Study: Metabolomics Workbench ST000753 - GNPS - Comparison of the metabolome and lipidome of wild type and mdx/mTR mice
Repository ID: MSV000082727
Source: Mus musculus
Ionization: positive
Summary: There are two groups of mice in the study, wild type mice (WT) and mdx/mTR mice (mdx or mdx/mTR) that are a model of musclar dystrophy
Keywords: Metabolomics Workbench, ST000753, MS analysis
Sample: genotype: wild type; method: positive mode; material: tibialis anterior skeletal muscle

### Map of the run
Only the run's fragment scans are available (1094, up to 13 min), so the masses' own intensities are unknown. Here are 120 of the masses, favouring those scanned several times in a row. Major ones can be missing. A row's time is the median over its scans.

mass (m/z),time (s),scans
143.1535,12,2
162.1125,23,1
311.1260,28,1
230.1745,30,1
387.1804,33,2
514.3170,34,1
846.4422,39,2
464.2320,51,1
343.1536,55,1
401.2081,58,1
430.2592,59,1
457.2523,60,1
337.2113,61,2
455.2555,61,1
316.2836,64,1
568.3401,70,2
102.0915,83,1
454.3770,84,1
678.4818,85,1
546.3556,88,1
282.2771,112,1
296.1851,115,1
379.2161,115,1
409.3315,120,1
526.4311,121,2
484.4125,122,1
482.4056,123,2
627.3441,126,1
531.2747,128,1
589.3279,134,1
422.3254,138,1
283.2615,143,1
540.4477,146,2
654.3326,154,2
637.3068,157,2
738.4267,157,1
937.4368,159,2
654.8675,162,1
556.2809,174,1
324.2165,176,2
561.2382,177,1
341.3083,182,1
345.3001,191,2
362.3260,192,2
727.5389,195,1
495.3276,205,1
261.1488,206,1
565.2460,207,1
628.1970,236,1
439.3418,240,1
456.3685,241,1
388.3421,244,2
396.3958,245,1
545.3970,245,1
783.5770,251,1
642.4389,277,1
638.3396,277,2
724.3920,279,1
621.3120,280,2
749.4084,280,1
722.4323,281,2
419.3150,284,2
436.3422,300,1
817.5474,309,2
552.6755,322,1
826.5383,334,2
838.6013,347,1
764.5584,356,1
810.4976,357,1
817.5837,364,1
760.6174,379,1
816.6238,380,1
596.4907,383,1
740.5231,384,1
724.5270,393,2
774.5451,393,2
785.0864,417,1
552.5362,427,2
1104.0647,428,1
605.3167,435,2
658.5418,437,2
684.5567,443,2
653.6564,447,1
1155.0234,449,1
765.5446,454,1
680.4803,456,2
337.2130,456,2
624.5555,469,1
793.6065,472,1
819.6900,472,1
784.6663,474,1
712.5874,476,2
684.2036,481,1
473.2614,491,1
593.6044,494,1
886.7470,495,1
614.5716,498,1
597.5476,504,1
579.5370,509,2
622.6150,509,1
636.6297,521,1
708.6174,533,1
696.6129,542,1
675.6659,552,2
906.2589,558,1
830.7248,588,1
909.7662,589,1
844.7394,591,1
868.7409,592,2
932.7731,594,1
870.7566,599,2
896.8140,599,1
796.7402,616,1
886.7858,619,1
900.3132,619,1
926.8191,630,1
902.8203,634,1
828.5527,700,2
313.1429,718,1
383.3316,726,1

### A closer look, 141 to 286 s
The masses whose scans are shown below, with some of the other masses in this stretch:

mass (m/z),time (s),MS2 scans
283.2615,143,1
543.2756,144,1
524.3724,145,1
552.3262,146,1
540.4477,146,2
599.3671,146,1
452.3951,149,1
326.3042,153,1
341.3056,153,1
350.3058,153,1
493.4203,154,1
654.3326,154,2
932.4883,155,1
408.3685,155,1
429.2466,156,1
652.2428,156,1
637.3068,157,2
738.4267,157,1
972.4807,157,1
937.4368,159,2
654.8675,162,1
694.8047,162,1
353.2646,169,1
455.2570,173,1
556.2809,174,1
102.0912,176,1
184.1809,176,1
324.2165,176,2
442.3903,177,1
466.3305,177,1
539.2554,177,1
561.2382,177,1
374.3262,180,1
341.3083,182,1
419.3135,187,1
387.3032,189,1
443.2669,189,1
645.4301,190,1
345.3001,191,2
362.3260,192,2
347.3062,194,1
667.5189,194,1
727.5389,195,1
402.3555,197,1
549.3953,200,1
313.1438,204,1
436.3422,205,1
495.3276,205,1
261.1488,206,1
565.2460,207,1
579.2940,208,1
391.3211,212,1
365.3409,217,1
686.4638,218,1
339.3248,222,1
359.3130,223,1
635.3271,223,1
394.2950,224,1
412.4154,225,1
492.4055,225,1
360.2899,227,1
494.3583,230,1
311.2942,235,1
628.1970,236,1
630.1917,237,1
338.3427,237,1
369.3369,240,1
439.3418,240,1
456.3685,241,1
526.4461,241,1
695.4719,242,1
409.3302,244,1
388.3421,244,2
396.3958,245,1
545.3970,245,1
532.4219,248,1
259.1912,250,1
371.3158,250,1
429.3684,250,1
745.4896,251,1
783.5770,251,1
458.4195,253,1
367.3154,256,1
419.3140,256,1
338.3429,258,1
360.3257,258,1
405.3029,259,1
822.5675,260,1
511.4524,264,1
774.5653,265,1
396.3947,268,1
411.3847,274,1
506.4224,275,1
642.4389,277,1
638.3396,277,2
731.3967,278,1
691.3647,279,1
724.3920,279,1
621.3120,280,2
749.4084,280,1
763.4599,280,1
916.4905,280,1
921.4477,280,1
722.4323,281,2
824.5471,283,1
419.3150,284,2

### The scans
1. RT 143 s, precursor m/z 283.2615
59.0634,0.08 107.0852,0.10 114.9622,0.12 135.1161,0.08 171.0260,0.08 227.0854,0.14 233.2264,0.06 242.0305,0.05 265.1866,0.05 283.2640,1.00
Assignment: No formula scored well. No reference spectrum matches.

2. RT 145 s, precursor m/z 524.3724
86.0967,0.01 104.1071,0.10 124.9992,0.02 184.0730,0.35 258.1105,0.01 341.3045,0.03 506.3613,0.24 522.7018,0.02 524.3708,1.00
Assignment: Lipid: LPC 18:0 (C26H54NO7P, [M+H]+).
Fragment ions: 86.0967 C5H12N+; 104.1071 C5H14NO+; 124.9992 C2H6O4P+; 184.0730 C5H15NO4P+; 258.1105 C8H21NO6P+; 341.3045 C21H41O3+; 506.3613 C26H53NO6P+ loss of H2O; 524.3708 precursor

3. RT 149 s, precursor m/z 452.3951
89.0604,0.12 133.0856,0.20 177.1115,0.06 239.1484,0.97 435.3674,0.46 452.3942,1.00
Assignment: Ion C24H54NO6+, likely [M+NH4]+ of C24H50O6; structure open. (p = 0.98). Class: Organooxygen compounds.
Ranked candidates for C24H50O6 [M+NH4]+: CCCCCCCCCCCCCCOCCOCCOCCOCCOCCO 43%; CCCCCCCCCCCCC(C)OCCOCCOCCOCCOCCO (in silico) 5%; not listed 52%
Fragment ions: 239.1484 C10H23O6+; 435.3674 C24H51O6+ loss of NH3; 452.3942 precursor

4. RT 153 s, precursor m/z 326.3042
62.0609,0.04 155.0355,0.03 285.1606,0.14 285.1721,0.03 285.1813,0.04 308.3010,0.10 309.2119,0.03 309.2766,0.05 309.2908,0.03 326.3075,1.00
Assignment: Losses from the precursor: NH3 to 309.2766. Low-mass fragments fit 62.0609 C2H8NO+. No formula scored well. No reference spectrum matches.

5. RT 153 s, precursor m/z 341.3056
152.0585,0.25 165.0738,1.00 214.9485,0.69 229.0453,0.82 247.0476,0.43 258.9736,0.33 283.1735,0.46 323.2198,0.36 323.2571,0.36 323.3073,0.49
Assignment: No formula scored well. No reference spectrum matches.

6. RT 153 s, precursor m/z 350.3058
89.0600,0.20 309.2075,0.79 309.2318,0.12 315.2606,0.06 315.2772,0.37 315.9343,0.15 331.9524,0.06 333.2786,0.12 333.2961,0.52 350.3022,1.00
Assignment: Losses from the precursor: NH3 to 333.2786. Low-mass fragments fit 89.0600 C4H9O2+. Possible markers: 89.0600 (polyethylene glycol unit). No formula scored well. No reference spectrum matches.

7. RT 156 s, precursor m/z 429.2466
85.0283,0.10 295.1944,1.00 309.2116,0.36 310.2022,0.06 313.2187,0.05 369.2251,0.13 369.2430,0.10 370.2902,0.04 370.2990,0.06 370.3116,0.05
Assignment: Losses from the precursor: C2H4O2 to 369.2251. Low-mass fragments fit 85.0283 C4H5O2+. No formula scored well. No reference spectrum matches.

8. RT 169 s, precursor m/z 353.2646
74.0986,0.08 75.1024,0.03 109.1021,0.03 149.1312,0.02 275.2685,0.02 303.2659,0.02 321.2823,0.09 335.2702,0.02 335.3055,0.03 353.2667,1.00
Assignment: No formula scored well. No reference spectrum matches.

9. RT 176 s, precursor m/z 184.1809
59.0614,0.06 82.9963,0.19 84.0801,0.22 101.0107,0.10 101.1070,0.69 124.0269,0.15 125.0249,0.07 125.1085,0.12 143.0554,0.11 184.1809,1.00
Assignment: Ion formula probably C10H22N3+. This ion alone may not settle the call. (p = 0.89).
Fragment ions: 84.0801 C5H10N+; 101.1070 C5H13N2+ loss of C5H9N; 184.1809 precursor

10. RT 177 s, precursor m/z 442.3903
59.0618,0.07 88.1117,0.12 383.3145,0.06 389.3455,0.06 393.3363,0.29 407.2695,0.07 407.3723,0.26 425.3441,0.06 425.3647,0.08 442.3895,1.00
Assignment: Ion formula probably C26H52NO4+.

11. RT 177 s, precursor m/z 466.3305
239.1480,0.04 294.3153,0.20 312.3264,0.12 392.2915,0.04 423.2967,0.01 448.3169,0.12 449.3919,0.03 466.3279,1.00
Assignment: Ion C23H49NO6P+, likely [M+H]+ of C23H48NO6P; structure open. (p = 0.96). Class: Glycerophospholipids.
Fragment ions: 294.3153 C20H40N+; 312.3264 C20H42NO+; 392.2915 C20H43NO4P+ loss of C3H6O2; 448.3169 C23H47NO5P+ loss of H2O; 466.3279 precursor

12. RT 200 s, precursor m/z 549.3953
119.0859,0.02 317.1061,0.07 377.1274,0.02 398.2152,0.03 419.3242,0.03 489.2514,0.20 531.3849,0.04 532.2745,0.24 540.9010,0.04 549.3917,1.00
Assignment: Losses from the precursor: H2O to 531.3849. Low-mass fragments fit 119.0859 C9H11+. No formula scored well. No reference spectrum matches.

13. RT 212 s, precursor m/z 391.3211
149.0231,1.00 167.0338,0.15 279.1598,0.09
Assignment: Ion formula probably C25H43O3+. The call may need more than this one scan.

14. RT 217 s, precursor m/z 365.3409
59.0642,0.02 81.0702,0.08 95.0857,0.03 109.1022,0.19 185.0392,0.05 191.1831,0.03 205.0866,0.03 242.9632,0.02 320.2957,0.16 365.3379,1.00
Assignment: Low-mass fragments fit 95.0857 C7H11+, 81.0702 C6H9+. No formula scored well. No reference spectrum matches.

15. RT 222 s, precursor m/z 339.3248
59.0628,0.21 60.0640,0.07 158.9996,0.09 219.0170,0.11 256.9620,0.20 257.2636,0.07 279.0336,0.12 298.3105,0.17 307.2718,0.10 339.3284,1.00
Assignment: No formula scored well. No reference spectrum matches.

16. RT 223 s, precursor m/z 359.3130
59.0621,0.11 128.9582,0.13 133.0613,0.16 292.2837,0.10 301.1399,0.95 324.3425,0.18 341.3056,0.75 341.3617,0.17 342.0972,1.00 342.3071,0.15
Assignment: No formula scored well. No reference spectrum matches.

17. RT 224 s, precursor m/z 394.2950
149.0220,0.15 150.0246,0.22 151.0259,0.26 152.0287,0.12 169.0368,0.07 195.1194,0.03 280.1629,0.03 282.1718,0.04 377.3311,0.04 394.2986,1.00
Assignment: No formula scored well. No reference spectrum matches.

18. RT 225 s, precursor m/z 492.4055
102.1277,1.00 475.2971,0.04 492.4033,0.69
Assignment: Ion formula probably C30H54NO4+. (p = 0.81)

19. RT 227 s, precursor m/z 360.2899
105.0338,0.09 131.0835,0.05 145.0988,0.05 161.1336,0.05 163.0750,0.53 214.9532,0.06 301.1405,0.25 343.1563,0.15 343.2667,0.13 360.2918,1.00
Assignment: Ion formula probably C23H38NO2+. This scan alone may not settle the call.

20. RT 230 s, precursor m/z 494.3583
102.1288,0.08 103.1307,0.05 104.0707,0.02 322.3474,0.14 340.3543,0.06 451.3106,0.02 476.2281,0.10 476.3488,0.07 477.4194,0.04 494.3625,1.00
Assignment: Low-mass fragments fit 104.0707 C4H10NO2+. No formula scored well. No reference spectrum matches.

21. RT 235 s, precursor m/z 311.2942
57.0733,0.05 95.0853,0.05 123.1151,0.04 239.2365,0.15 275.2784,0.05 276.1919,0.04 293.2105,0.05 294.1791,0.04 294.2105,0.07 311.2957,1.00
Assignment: Ion formula C20H39O2+; adduct and structure open.

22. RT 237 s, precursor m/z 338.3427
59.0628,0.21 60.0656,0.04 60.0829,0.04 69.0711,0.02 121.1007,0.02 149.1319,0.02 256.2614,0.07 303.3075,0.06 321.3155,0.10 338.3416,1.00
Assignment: Ion formula C22H44NO+; adduct and structure open.

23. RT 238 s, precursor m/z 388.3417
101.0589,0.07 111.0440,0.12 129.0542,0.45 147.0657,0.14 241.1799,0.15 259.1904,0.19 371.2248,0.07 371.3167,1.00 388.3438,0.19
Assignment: Ion formula C22H46NO4+; adduct and structure open. (p = 1.00). Class: Fatty Acyls.
Fragment ions: 101.0589 C5H9O2+; 111.0440 C6H7O2+; 129.0542 C6H9O3+; 147.0657 C6H11O4+; 259.1904 C14H27O4+; 371.3167 C22H43O4+ loss of NH3; 388.3438 precursor

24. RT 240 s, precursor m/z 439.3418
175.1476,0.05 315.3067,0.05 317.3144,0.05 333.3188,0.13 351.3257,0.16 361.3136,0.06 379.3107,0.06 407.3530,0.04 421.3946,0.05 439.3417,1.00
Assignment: Ion formula probably C26H47O5+.

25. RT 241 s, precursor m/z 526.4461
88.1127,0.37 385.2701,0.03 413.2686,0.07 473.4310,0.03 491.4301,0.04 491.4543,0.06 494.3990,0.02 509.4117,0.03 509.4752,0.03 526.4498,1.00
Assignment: Low-mass fragments fit 88.1127 C5H14N+. Candidate ion formulas, none certain: C31H60NO5+ 0.13. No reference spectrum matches.

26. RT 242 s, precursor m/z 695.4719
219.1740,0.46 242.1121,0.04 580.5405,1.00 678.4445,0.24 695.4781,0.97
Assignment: Ion formula probably C40H63N4O6+.

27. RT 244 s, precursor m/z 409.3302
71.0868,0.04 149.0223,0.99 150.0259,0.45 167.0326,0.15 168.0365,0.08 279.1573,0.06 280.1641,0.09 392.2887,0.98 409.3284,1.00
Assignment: Ion formula probably C23H46NaO4+. This ion alone may not settle the call.

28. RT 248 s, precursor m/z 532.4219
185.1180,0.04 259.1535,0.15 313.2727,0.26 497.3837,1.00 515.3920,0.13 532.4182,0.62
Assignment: Ion formula probably C29H58NO7+.
Fragment ions: 185.1180 C10H17O3+; 259.1535 C13H23O5+; 313.2727 C19H37O3+; 497.3837 C29H53O6+ loss of H2O + NH3; 515.3920 C29H55O7+ loss of NH3; 532.4182 precursor

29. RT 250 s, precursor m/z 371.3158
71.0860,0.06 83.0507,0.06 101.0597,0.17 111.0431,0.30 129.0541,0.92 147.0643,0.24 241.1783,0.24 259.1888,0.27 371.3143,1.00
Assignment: C22H42O4, seen as [M+H]+. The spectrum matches Di(2-ethylhexyl) adipate, CCCCC(CC)COC(=O)CCCCC(=O)OCC(CC)CCCC (MSI level 2). Compound class: Lipids and lipid-like molecules > Fatty Acyls.
Fragment ions: 71.0860 C5H11+; 101.0597 C5H9O2+; 111.0431 C6H7O2+; 129.0541 C6H9O3+; 147.0643 C6H11O4+; 241.1783 C14H25O3+ (*C(=O)CCCCC(=O)OCC(CC)CCCC); 259.1888 C14H27O4+ (*OC(=O)CCCCC(=O)OCC(CC)CCCC); 371.3143 precursor

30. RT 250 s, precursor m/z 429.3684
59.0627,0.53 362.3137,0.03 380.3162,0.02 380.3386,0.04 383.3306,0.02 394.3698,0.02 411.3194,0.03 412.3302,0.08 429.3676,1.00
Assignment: Ion formula probably C24H49N2O4+. This ion alone may not settle the call.

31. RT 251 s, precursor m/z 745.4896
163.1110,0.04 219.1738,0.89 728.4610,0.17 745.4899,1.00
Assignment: [M+NH4]+ of C44H61N3O6; best candidate, uncertain: CC(C)(C)c1cc(Cn2c(=O)n(Cc3cc(C(C)(C)C)c(O)c(C(C)(C)C)c3)c(=O)n(Cc3cc(C(C)(C)C)c(O)c(C(C)(C)C)c3)c2=O)ccc1O. (p = 0.67). Class: Benzene and substituted derivatives.
Ranked candidates for C44H61N3O6 [M+NH4]+: CC(C)(C)c1cc(Cn2c(=O)n(Cc3cc(C(C)(C)C)c(O)c(C(C)(C)C)c3)c(=O)n(Cc3cc(C(C)(C)C)c(O)c(C(C)(C)C)c3)c2=O)ccc1O 67%; not listed 33%
Fragment ions: 163.1110 C11H15O+; 219.1738 C15H23O+; 728.4610 C44H62N3O6+ loss of NH3; 745.4899 precursor

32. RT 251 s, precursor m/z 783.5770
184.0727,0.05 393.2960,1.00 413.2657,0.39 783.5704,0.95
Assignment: Ion C46H80NaO8+, likely [M+Na]+ of C46H80O8; structure open. (p = 0.83).
Fragment ions: 393.2960 C22H42NaO4+; 413.2657 C24H38NaO4+; 783.5704 precursor

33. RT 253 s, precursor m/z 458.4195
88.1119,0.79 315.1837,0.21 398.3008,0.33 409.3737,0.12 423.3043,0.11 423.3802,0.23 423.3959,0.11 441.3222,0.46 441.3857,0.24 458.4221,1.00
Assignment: Ion formula probably C27H56NO4+. This scan alone may not settle the call.

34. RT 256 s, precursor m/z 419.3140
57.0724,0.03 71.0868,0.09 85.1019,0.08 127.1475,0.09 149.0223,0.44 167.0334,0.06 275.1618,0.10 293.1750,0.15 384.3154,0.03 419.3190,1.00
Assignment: Low-mass fragments fit 127.1475 C9H19+, 85.1019 C6H13+. Candidate ion formulas, none certain: C26H43O4+ 0.21. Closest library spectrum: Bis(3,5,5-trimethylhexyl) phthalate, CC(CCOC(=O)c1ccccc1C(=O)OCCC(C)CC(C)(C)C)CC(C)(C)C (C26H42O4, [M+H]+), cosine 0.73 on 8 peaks; too weak to name it.

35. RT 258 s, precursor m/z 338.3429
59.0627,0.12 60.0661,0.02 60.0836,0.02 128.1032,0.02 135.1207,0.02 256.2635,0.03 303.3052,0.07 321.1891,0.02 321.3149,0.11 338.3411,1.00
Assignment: Ion C22H44NO+, likely [M+H]+ of C22H43NO; structure open.

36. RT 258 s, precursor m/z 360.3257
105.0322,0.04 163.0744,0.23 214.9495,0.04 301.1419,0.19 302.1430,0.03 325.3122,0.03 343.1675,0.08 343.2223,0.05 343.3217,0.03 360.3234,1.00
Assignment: Elutes with scan 35, and together they fit one molecule, C22H43NO, as [M+H]+ there and [M+Na]+ here. The ion is then C22H43NNaO+.

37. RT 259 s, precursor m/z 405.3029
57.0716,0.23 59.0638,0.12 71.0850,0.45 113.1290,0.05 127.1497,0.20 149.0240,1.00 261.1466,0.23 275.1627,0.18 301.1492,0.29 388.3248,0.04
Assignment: Low-mass fragments fit 71.0850 C5H11+. Candidate ion formulas, none certain: C25H41O4+ 0.20. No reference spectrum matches.

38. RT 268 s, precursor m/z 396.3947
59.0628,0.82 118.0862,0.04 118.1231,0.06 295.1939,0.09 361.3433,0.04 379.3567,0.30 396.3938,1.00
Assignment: Low-mass fragments fit 118.1231 C6H16NO+, 118.0862 C5H12NO2+. No formula scored well. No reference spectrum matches.

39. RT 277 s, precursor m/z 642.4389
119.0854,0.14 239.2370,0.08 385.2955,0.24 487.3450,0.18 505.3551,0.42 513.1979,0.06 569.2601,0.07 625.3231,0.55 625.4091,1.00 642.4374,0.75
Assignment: Losses from the precursor: NH3 to 625.4091. Low-mass fragments fit 119.0854 C9H11+. No formula scored well. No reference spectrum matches.

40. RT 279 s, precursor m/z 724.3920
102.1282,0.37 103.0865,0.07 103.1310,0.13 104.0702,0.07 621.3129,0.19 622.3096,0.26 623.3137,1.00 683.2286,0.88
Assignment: Low-mass fragments fit 104.0702 C4H10NO2+, 103.0865 C4H11N2O+, 102.1282 C6H16N+. No formula scored well. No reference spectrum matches.

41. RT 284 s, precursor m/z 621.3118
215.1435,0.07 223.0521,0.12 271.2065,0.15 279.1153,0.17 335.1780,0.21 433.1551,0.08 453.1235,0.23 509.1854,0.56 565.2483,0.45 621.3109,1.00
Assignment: Ion C33H51O7P2+, likely [M+H]+ of C33H50O7P2; structure open. (p = 0.95). Class: Benzene and substituted derivatives.
Fragment ions: 215.1435 C15H19O+; 223.0521 C11H12O3P+; 271.2065 C19H27O+; 433.1551 C19H31O7P2+; 453.1235 C21H27O7P2+; 509.1854 C25H35O7P2+; 565.2483 C29H43O7P2+ loss of C4H8; 621.3109 precursor

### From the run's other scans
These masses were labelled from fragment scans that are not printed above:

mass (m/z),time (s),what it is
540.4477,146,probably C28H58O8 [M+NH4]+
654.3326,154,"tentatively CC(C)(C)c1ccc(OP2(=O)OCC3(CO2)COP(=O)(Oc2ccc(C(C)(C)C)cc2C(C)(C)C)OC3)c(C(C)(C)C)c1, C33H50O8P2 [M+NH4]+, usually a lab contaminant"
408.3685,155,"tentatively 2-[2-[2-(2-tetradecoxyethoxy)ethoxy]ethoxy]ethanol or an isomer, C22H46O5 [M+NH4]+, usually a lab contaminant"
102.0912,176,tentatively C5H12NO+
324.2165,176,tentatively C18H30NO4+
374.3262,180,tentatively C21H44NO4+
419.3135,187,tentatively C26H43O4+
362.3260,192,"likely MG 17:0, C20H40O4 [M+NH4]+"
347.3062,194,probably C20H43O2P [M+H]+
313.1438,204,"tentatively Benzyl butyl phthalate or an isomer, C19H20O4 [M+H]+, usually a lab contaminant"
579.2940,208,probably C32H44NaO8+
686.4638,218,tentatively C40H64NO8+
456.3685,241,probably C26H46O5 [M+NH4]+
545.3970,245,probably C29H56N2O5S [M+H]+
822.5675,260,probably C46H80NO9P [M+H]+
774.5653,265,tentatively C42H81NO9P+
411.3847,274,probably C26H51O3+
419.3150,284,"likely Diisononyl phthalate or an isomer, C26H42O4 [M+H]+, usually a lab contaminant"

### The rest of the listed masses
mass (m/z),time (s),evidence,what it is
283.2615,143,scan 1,unassigned
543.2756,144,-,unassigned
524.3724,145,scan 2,"LPC 18:0, C26H54NO7P [M+H]+"
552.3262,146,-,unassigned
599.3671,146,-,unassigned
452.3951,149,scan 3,probably C24H50O6 [M+NH4]+
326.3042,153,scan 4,unassigned
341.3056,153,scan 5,unassigned
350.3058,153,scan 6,unassigned
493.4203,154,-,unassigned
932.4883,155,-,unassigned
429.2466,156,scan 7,unassigned
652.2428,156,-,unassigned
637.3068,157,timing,"probably [M+H]+ of the molecule that gives 654.3326 (C33H50O8P2), usually a lab contaminant"
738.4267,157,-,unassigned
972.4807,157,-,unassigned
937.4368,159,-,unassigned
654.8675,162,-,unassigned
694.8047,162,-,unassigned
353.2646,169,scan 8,unassigned
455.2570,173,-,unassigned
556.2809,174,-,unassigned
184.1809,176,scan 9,tentatively C10H22N3+
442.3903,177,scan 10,tentatively C26H52NO4+
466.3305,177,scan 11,probably C23H48NO6P [M+H]+
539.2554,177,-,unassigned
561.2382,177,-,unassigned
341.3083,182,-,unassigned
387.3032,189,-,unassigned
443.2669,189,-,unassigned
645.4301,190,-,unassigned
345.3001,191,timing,probably [M+H]+ of the molecule that gives 362.3260 (likely MG 17:0)
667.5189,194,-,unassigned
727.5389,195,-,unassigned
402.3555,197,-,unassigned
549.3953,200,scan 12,unassigned
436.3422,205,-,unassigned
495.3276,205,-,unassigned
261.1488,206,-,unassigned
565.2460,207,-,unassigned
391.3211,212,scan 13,tentatively C25H43O3+
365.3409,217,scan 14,unassigned
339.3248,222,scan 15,unassigned
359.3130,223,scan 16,unassigned
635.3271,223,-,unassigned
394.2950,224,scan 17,unassigned
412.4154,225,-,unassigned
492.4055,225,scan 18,tentatively C30H54NO4+
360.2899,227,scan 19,tentatively C23H38NO2+
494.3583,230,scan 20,unassigned
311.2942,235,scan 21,probably C20H39O2+
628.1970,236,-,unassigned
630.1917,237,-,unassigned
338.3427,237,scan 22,probably C22H44NO+
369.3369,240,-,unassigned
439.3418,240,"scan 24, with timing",probably [M+H]+ of the molecule that gives 456.3685 (C26H46O5)
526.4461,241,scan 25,unassigned
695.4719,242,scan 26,tentatively C40H63N4O6+
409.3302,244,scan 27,tentatively C23H46NaO4+
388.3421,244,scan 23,C22H46NO4+
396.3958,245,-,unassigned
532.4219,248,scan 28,tentatively C29H58NO7+
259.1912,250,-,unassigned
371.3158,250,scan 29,"putatively Di(2-ethylhexyl) adipate, C22H42O4 [M+H]+, usually a lab contaminant"
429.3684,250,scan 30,tentatively C24H49N2O4+
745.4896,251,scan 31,"tentatively CC(C)(C)c1cc(Cn2c(=O)n(Cc3cc(C(C)(C)C)c(O)c(C(C)(C)C)c3)c(=O)n(Cc3cc(C(C)(C)C)c(O)c(C(C)(C)C)c3)c2=O)ccc1O, C44H61N3O6 [M+NH4]+, usually a lab contaminant"
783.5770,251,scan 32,probably C46H80O8 [M+Na]+
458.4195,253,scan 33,tentatively C27H56NO4+
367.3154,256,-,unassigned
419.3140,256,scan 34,unassigned
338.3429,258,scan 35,probably C22H43NO [M+H]+
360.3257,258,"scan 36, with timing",probably [M+Na]+ of the molecule that gives 338.3429 (C22H43NO)
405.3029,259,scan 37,unassigned
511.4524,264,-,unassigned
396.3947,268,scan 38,unassigned
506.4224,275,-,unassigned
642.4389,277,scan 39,unassigned
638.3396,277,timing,probably [M+NH4]+ of the molecule that gives 621.3120 (C33H50O7P2)
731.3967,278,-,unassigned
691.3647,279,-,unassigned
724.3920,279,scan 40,unassigned
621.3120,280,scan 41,probably C33H50O7P2 [M+H]+
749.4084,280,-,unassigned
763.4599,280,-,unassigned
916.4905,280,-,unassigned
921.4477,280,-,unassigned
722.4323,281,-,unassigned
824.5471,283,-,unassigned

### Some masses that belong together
- At 154 s, 2 masses probably come from one molecule, tentatively CC(C)(C)c1ccc(OP2(=O)OCC3(CO2)COP(=O)(Oc2ccc(C(C)(C)C)cc2C(C)(C)C)OC3)c(C(C)(C)C)c1 (C33H50O8P2), usually a lab contaminant: 654.3326 [M+NH4]+ and 637.3068 [M+H]+.
- At 192 s, 2 masses probably come from one molecule, likely MG 17:0 (C20H40O4): 362.3260 [M+NH4]+ and 345.3001 [M+H]+.
- At 241 s, 2 masses probably come from one molecule, C26H46O5: 456.3685 [M+NH4]+ and 439.3418 [M+H]+.
- At 258 s, 2 masses probably come from one molecule, C22H43NO: 338.3429 [M+H]+ and 360.3257 [M+Na]+.
- At 280 s, 2 masses probably come from one molecule, C33H50O7P2: 621.3120 [M+H]+ and 638.3396 [M+NH4]+.